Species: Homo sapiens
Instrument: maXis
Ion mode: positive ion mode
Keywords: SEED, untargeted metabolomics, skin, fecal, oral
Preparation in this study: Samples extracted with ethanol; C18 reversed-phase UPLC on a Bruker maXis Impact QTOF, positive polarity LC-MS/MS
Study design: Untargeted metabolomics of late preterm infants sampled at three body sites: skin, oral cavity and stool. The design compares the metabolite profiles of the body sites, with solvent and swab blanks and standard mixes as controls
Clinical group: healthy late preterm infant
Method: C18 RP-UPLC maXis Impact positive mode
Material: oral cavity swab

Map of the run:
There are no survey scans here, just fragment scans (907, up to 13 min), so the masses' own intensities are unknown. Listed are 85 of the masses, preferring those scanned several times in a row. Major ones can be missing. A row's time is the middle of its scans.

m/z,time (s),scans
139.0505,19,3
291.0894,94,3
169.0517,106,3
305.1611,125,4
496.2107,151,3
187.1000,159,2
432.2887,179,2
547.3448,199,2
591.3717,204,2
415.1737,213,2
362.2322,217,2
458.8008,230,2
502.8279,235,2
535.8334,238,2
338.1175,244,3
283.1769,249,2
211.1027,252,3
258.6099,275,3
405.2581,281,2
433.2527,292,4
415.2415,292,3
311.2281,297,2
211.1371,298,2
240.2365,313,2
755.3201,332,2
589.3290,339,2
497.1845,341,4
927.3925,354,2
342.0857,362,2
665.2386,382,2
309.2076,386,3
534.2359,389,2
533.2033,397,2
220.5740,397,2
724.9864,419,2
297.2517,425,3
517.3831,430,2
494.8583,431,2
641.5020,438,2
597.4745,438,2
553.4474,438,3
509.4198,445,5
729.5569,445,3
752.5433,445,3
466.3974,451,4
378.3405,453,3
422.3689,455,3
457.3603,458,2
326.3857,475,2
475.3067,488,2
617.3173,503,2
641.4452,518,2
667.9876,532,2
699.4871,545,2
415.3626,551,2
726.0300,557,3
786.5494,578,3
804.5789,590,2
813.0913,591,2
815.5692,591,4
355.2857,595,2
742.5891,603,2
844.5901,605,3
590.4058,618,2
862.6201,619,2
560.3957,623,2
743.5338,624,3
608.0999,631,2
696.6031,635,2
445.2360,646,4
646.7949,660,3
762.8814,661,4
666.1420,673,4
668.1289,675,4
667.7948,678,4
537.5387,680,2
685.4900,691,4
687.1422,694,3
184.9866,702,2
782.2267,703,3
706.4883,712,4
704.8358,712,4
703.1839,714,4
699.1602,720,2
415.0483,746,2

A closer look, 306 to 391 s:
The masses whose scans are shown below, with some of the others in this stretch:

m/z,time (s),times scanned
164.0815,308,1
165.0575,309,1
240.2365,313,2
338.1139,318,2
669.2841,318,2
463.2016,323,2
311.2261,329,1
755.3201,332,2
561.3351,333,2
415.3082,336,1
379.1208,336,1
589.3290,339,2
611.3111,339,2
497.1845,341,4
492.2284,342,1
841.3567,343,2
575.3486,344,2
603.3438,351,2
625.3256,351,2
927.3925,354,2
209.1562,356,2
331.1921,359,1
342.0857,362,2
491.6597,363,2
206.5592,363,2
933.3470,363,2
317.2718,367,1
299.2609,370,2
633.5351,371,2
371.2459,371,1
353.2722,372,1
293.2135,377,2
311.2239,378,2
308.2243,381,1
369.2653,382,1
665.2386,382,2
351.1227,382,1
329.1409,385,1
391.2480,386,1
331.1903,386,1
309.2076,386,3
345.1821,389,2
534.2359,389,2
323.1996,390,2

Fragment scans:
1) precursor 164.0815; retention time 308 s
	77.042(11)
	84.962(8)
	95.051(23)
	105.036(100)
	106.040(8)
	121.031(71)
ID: Ion formula probably C8H10N3O+. Some main peaks are unassigned, so the spectrum may be mixed.

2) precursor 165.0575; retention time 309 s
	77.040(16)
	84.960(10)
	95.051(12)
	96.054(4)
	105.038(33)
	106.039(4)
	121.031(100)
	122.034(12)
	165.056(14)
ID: Formula candidates: C6H13O3S+ 0.61. If right, neutral C6H12O3S, [M+H]+. Assuming C6H13O3S+: assigned ions: 121.031 C4H9O2S+, 105.038 C4H9OS+, 95.051 C6H7O+, 77.040 C6H5+.

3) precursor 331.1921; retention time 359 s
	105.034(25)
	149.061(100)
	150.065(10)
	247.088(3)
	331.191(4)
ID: Tentatively 2-(2-heptoxyethoxy)ethyl benzoate, CCCCCCCOCCOCCOC(=O)c1ccccc1 (C18H28O4, [M+Na]+). Confidence 0.58.
Possible structures for C18H28O4 [M+Na]+ (probability): 2-(2-heptoxyethoxy)ethyl benzoate, CCCCCCCOCCOCCOC(=O)c1ccccc1 0.58; not listed 0.42
Peak formulas, by exact mass: m/z 331.191 C18H28NaO4+ (precursor); m/z 149.061 C9H9O2+; m/z 105.034 C7H5O+

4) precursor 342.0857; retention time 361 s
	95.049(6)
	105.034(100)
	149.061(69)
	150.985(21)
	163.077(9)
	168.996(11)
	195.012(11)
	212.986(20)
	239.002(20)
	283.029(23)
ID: Formula candidates: C10H21N3O6PS+ 0.27; C11H21ClN3O5S+ 0.22.

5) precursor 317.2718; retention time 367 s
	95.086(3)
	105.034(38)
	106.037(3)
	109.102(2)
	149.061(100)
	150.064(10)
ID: Likely formula C18H36O4 ([M+H]+, ion C18H37O4+).

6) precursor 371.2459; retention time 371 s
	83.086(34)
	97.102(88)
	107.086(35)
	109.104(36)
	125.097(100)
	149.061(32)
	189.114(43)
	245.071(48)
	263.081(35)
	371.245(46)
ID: By mass alone: 97.102 C7H13+, 83.086 C6H11+.

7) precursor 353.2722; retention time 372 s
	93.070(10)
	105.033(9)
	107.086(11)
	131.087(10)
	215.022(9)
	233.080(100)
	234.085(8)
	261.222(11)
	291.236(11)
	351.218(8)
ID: Composition C21H37O4+; not identified further. Some main peaks are unassigned, so the spectrum may be mixed.

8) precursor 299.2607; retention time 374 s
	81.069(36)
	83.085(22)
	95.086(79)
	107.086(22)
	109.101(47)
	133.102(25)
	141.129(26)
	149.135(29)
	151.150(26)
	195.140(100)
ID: Likely formula C18H34O3 ([M+H]+, ion C18H35O3+). Confidence 0.78.
Peak formulas, by exact mass: m/z 151.150 C11H19+; m/z 149.135 C11H17+; m/z 141.129 C9H17O+; m/z 133.102 C10H13+; m/z 109.101 C8H13+; m/z 107.086 C8H11+; m/z 95.086 C7H11+; m/z 83.085 C6H11+; m/z 81.069 C6H9+

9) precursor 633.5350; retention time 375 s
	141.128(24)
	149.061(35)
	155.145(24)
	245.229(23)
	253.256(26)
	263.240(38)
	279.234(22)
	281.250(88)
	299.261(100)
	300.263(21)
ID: Appears at about the same time as scan 5, and together they fit one molecule, C18H36O4, as [M+H]+ there and [2M+H]+ here. The ion is then C36H73O8+.
Peak formulas, by exact mass: m/z 299.261 C18H35O3+; m/z 281.250 C18H33O2+; m/z 279.234 C18H31O2+; m/z 263.240 C18H31O+; m/z 253.256 C17H33O+; m/z 245.229 C18H29+; m/z 155.145 C10H19O+; m/z 149.061 C9H9O2+; m/z 141.128 C9H17O+

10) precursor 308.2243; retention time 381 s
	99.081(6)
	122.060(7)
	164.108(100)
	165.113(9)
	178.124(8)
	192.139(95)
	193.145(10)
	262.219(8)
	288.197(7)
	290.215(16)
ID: Ion formula probably C18H30NO3+. This scan alone may not settle the call. Confidence 0.79.
Peak formulas, by exact mass: m/z 290.215 C18H28NO2+ loss of H2O; m/z 262.219 C17H28NO+ loss of CH2O2; m/z 192.139 C12H18NO+; m/z 178.124 C11H16NO+; m/z 164.108 C10H14NO+; m/z 122.060 C7H8NO+; m/z 99.081 C6H11O+

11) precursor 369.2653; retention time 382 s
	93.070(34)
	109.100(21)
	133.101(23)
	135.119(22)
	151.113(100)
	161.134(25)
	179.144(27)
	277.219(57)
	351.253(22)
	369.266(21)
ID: Tentatively the lipid MG 18:3;O (C21H36O5, [M+H]+). Confidence 0.70.
Peak formulas, by exact mass: m/z 369.266 C21H37O5+ (precursor); m/z 351.253 C21H35O4+ loss of H2O; m/z 277.219 C18H29O2+ loss of C3H8O3; m/z 179.144 C12H19O+; m/z 161.134 C12H17+; m/z 151.113 C10H15O+; m/z 135.119 C10H15+; m/z 133.101 C10H13+; m/z 109.100 C8H13+; m/z 93.070 C7H9+

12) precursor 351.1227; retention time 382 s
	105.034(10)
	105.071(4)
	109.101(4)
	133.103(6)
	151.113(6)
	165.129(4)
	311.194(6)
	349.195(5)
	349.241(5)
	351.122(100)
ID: Composition C21H19O5+; not identified further. This scan alone may not settle the call.

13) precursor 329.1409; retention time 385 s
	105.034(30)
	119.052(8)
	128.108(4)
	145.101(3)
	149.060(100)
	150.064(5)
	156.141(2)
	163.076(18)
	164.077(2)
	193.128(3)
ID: Tentatively 2-(2-benzoyloxyethoxy)ethyl 4-methylbenzoate, Cc1ccc(C(=O)OCCOCCOC(=O)c2ccccc2)cc1 (C19H20O5, [M+H]+). Confidence 0.58.
Possible structures for C19H20O5 [M+H]+ (probability): 2-(2-benzoyloxyethoxy)ethyl 4-methylbenzoate, Cc1ccc(C(=O)OCCOCCOC(=O)c2ccccc2)cc1 0.58; not listed 0.42
Peak formulas, by exact mass: m/z 163.076 C10H11O2+; m/z 149.060 C9H9O2+; m/z 105.034 C7H5O+

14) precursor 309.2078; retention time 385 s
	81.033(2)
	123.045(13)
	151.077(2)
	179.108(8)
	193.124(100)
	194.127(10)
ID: Likely formula C18H28O4 ([M+H]+, ion C18H29O4+). Confidence 0.82.
Peak formulas, by exact mass: m/z 193.124 C12H17O2+; m/z 179.108 C11H15O2+; m/z 123.045 C7H7O2+

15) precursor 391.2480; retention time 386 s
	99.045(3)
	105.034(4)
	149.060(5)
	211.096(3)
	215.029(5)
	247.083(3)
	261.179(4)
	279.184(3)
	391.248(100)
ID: Comes out with scan 11, and the two masses fit one molecule, C21H36O5, as [M+H]+ there and [M+Na]+ here. From this scan alone: Ion formula probably C23H35O5+. This scan alone may not settle the call.

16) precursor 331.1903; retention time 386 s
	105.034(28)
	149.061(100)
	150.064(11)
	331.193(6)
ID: Elutes with scan 14, and the two masses fit one molecule, C18H28O4, as [M+H]+ there and [M+Na]+ here. Tentatively 2-(2-heptoxyethoxy)ethyl benzoate, CCCCCCCOCCOCCOC(=O)c1ccccc1 (C18H28O4, [M+Na]+). Confidence 0.58.
Possible structures for C18H28O4 [M+Na]+ (probability): 2-(2-heptoxyethoxy)ethyl benzoate, CCCCCCCOCCOCCOC(=O)c1ccccc1 0.58; not listed 0.42
Peak formulas, by exact mass: m/z 149.061 C9H9O2+; m/z 105.034 C7H5O+

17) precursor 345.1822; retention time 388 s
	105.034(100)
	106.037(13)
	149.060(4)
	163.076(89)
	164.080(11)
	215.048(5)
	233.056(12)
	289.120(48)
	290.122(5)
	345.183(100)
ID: Likely formula C15H31O5P ([M+Na]+, ion C15H31NaO5P+). This scan alone may not settle the call. Confidence 0.73.
Possible structures for C15H31O5P [M+Na]+ (probability): butyl 3-dibutoxyphosphorylpropanoate, CCCCOC(=O)CCP(=O)(OCCCC)OCCCC 0.33; butyl 2-dibutoxyphosphorylpropanoate, CCCCOC(=O)C(C)P(=O)(OCCCC)OCCCC 0.05; not listed 0.62
Peak formulas, by exact mass: m/z 345.183 C15H31NaO5P+ (precursor); m/z 289.120 C11H23NaO5P+ loss of C4H8; m/z 233.056 C7H15NaO5P+; m/z 163.076 C10H11O2+; m/z 149.060 C9H9O2+; m/z 105.034 C7H5O+

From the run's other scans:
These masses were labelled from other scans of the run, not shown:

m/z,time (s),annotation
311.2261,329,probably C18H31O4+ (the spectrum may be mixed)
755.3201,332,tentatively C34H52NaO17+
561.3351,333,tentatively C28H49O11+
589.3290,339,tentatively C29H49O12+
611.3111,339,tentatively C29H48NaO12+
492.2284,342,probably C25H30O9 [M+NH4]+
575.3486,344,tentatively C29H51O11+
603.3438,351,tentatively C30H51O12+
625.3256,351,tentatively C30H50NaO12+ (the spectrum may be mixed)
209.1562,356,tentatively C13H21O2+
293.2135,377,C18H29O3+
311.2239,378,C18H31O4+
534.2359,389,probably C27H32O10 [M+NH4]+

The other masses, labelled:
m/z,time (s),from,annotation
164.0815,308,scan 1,tentatively C8H10N3O+ (the spectrum may be mixed)
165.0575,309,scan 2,unassigned
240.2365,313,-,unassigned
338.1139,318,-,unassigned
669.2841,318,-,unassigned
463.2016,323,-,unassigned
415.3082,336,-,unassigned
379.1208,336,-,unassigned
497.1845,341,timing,probably [M+Na]+ of the molecule that gives 492.2284 (C25H30O9)
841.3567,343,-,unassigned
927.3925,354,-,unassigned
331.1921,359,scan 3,"tentatively 2-(2-heptoxyethoxy)ethyl benzoate, C18H28O4 [M+Na]+, usually a lab contaminant"
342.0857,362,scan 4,unassigned
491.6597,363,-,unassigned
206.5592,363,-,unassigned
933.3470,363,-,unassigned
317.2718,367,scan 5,probably C18H36O4 [M+H]+
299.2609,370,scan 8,probably C18H34O3 [M+H]+
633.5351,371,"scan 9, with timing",probably [2M+H]+ of the molecule that gives 317.2718 (C18H36O4)
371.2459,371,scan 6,unassigned
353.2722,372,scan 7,probably C21H37O4+ (the spectrum may be mixed)
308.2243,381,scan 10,tentatively C18H30NO3+
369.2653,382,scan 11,"tentatively MG 18:3;O, C21H36O5 [M+H]+"
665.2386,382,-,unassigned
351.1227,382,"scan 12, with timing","probably C21H19O5+, though it may just be [M+Na]+ of the molecule that gives 329.1409 (tentatively 2-(2-benzoyloxyethoxy)ethyl 4-methylbenzoate), usually a lab contaminant"
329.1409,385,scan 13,"tentatively 2-(2-benzoyloxyethoxy)ethyl 4-methylbenzoate, C19H20O5 [M+H]+, usually a lab contaminant"
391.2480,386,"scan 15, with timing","tentatively C23H35O5+, though it may just be [M+Na]+ of the molecule that gives 369.2653 (tentatively MG 18:3;O)"
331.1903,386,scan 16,"tentatively 2-(2-heptoxyethoxy)ethyl benzoate, C18H28O4 [M+Na]+, usually a lab contaminant"
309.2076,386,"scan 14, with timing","probably [M+H]+ of the molecule that gives 331.1903 (tentatively 2-(2-heptoxyethoxy)ethyl benzoate), usually a lab contaminant"
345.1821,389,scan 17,probably C15H31O5P [M+Na]+
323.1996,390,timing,probably [M+H]+ of the molecule that gives 345.1821 (C15H31O5P)

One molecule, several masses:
- At 342 s, 2 masses probably come from one molecule, C25H30O9: 492.2284 [M+NH4]+ and 497.1845 [M+Na]+.
- At 367 s, 2 masses probably come from one molecule, C18H36O4: 317.2718 [M+H]+ and 633.5351 [2M+H]+.
- At 386 s, 2 masses probably come from one molecule, tentatively 2-(2-heptoxyethoxy)ethyl benzoate (C18H28O4), usually a lab contaminant: 331.1903 [M+Na]+ and 309.2076 [M+H]+.
- At 389 s, 2 masses probably come from one molecule, C15H31O5P: 345.1821 [M+Na]+ and 323.1996 [M+H]+.